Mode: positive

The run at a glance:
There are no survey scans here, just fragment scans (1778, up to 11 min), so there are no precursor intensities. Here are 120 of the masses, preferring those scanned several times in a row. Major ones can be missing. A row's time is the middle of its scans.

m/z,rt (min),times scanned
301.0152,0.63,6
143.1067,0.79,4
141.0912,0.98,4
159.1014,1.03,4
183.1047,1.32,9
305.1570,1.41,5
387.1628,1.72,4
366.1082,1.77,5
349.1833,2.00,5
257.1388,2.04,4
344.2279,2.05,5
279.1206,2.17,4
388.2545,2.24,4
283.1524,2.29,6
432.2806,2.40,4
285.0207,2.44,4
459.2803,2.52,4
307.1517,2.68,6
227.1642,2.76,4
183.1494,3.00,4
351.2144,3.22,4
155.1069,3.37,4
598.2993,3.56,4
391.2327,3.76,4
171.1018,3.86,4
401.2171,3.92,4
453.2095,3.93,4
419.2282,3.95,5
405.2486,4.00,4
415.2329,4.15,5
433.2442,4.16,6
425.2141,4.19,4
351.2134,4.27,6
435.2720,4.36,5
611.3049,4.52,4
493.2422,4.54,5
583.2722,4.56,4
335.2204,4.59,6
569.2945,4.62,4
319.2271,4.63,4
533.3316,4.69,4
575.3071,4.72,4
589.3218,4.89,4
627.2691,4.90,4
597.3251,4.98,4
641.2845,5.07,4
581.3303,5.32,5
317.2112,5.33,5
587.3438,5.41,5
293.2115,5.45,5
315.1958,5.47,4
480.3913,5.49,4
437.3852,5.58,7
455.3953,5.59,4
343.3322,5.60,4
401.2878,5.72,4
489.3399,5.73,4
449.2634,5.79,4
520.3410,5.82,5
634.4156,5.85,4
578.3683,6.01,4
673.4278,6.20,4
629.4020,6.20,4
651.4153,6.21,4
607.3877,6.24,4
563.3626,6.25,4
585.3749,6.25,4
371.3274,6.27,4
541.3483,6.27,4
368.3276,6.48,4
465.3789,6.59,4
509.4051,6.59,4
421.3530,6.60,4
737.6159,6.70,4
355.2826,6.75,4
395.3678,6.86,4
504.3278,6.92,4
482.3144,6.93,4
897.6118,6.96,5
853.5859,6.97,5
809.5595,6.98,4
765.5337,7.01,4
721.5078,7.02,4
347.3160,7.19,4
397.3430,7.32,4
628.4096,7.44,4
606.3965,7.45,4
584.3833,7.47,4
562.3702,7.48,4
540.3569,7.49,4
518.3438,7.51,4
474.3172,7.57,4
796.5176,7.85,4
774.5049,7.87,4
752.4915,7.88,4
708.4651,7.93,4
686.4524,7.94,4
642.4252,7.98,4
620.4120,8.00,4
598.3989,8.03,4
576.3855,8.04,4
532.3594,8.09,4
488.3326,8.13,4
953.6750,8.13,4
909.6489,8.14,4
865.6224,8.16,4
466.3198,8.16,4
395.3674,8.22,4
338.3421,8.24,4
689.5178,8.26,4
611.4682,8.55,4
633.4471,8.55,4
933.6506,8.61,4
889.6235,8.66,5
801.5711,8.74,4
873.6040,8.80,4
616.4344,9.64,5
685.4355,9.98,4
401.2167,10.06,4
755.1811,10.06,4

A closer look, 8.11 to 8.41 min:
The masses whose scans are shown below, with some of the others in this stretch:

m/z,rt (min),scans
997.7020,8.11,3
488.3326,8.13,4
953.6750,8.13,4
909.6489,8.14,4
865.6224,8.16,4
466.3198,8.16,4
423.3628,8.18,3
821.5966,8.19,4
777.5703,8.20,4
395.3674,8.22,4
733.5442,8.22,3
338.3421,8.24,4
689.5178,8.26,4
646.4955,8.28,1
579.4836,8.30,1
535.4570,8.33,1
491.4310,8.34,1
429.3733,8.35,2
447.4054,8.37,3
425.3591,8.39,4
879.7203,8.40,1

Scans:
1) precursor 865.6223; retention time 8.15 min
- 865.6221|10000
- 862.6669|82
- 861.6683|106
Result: Ion formula probably C44H90NaO14+. This ion alone may not settle the call.

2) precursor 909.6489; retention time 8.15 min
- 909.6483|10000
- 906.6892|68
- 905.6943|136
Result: Ion formula probably C46H94NaO15+. This ion alone may not settle the call.

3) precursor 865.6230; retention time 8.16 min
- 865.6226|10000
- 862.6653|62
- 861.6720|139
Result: Ion formula probably C44H90NaO14+. This ion alone may not settle the call.

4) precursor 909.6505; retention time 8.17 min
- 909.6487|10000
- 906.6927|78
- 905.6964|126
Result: Ion formula probably C46H94NaO15+. This ion alone may not settle the call.

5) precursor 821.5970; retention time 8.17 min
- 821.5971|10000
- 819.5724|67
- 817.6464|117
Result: Ion formula probably C42H86NaO13+. This ion alone may not settle the call.

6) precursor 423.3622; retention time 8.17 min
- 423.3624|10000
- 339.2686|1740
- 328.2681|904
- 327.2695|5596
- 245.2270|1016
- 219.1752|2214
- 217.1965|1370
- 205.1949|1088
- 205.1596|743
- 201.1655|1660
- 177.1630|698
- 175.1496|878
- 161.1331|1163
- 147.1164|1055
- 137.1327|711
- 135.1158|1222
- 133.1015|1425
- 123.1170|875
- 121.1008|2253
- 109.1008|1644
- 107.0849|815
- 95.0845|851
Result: Ion C30H47O+, likely [M+H]+ of C30H46O; structure open.
Peak assignments: 423.3624 C30H47O+ precursor; 339.2686 C24H35O+ (C6H12 lost); 327.2695 C23H35O+ (C7H12 lost); 245.2270 C18H29+ (C12H18O lost); 219.1752 C15H23O+; 205.1949 C15H25+; 205.1596 C14H21O+; 177.1630 C13H21+; 161.1331 C12H17+; 147.1164 C11H15+; 137.1327 C10H17+; 133.1015 C10H13+; 123.1170 C9H15+; 121.1008 C9H13+; 109.1008 C8H13+; 107.0849 C8H11+

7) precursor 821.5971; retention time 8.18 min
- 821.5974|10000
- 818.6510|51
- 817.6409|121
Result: Ion formula probably C42H86NaO13+. This ion alone may not settle the call.

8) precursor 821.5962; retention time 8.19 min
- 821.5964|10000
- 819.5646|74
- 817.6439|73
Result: Ion formula probably C42H86NaO13+. This ion alone may not settle the call.

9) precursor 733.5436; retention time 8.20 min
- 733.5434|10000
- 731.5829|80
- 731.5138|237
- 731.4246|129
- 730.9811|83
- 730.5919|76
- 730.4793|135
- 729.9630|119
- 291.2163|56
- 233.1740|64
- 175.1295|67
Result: Ion formula probably C38H78NaO11+. This ion alone may not settle the call.

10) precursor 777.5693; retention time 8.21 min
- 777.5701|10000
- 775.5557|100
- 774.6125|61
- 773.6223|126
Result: The ion is C40H82NaO12+. This ion alone may not settle the call.

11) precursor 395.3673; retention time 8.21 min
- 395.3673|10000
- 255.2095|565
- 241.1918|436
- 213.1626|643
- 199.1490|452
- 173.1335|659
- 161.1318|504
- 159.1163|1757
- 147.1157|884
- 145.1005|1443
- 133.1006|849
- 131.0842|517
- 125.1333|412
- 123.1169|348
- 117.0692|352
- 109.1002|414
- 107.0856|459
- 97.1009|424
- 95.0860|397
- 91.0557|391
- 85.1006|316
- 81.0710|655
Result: Ion formula probably C29H47+.
Structure candidates, most likely first: Ikshusterol, CCC(CCC(C)C1CCC2C3C(O)C=C4CC(O)CCC4(C)C3CCC12C)C(C)C as [M+H-2H2O]+: 19%; Stigmast-4-ene-3,6-diol, CCC(CCC(C)C1CCC2C3CC(O)C4=CC(O)CCC4(C)C3CCC12C)C(C)C as [M+H-2H2O]+: 4%; CCC(CCC(C)C1CCC2C3C=CC4=CC=CCC4(C)C3CCC12C)C(C)C as [M+H]+: 4%; not listed: 73%
Peak assignments: 395.3673 C29H47+ precursor; 199.1490 C15H19+ (C14H28 lost); 173.1335 C13H17+; 161.1318 C12H17+; 159.1163 C12H15+; 145.1005 C11H13+; 133.1006 C10H13+; 125.1333 C9H17+; 123.1169 C9H15+; 117.0692 C9H9+; 107.0856 C8H11+; 97.1009 C7H13+; 95.0860 C7H11+; 85.1006 C6H13+

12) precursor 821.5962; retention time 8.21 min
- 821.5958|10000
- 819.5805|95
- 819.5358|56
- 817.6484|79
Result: Ion formula probably C42H86NaO13+. This ion alone may not settle the call.

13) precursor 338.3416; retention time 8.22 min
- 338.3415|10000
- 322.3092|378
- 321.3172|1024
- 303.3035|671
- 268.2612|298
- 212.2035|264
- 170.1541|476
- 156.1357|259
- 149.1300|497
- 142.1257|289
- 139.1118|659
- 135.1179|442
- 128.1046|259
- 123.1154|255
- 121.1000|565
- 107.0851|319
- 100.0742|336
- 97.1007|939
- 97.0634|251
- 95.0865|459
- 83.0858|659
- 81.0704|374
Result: The ion is C22H44NO+.

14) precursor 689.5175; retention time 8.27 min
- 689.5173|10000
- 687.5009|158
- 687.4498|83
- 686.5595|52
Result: Ion formula probably C36H74NaO10+. This ion alone may not settle the call.

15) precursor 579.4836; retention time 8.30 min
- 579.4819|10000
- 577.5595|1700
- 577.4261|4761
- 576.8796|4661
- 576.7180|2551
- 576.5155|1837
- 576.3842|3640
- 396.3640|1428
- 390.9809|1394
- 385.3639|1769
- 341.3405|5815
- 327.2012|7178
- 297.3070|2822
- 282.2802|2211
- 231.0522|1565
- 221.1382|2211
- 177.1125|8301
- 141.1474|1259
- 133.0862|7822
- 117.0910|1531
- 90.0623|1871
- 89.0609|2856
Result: Ion formula probably C32H67O8+.

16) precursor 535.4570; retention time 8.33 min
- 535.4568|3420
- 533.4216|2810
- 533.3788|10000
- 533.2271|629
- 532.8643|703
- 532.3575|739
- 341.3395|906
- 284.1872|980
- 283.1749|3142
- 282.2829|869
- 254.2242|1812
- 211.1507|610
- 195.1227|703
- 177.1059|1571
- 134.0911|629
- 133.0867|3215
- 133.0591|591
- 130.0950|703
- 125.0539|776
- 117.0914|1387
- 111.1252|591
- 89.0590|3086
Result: Ion formula probably C30H63O7+.

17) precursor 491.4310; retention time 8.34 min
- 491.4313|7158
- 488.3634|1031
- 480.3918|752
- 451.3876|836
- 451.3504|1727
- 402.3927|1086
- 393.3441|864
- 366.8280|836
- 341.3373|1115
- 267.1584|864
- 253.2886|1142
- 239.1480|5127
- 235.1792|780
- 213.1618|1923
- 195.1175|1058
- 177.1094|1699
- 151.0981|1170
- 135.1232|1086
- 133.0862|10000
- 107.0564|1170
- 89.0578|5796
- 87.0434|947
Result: Ion C28H59O6+, likely [M+H]+ of C28H58O6; structure open.

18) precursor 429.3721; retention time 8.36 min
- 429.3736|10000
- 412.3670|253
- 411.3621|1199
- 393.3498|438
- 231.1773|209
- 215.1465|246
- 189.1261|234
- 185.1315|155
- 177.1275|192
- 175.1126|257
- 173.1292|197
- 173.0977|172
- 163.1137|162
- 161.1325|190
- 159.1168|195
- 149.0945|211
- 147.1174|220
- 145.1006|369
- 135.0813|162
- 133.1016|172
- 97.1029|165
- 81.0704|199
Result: The ion is C29H49O2+.

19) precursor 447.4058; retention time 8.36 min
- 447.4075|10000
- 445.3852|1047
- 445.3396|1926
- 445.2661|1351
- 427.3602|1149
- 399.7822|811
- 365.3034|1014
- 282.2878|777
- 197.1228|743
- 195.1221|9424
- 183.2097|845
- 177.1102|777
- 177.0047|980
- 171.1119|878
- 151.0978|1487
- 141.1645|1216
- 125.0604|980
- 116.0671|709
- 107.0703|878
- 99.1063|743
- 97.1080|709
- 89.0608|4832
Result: Low-mass fragments fit 151.0978 C7H11N4+, 141.1645 C10H21+, 125.0604 C7H9O2+, 107.0703 C4H11O3+. No confident formula. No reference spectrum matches.

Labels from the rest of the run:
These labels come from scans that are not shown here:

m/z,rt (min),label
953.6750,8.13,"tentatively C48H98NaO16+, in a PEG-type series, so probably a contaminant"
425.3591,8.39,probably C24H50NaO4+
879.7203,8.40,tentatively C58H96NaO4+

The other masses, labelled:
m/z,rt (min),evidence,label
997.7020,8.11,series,"probably an ethoxylated polymer, in a series 44.026 Da apart in neutral mass"
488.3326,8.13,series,"probably an ethoxylated polymer, in a series 44.026 Da apart in neutral mass"
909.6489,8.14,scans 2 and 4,"tentatively C46H94NaO15+, in a PEG-type series, so probably a contaminant"
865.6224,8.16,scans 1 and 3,"tentatively C44H90NaO14+, in a PEG-type series, so probably a contaminant"
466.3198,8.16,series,"probably an ethoxylated polymer, in a series 44.026 Da apart in neutral mass"
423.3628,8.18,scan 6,probably C30H46O [M+H]+
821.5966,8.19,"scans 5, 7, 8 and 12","tentatively C42H86NaO13+, in a PEG-type series, so probably a contaminant"
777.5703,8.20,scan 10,"probably C40H82NaO12+, in a PEG-type series, so probably a contaminant"
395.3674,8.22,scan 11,tentatively C29H47+
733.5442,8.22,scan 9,"tentatively C38H78NaO11+, in a PEG-type series, so probably a contaminant"
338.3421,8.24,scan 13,probably C22H44NO+
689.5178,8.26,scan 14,"tentatively C36H74NaO10+, in a PEG-type series, so probably a contaminant"
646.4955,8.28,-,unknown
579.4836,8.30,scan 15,tentatively C32H67O8+
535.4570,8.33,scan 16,tentatively C30H63O7+
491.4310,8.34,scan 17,probably C28H58O6 [M+H]+
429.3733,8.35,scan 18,probably C29H49O2+
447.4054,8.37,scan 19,unknown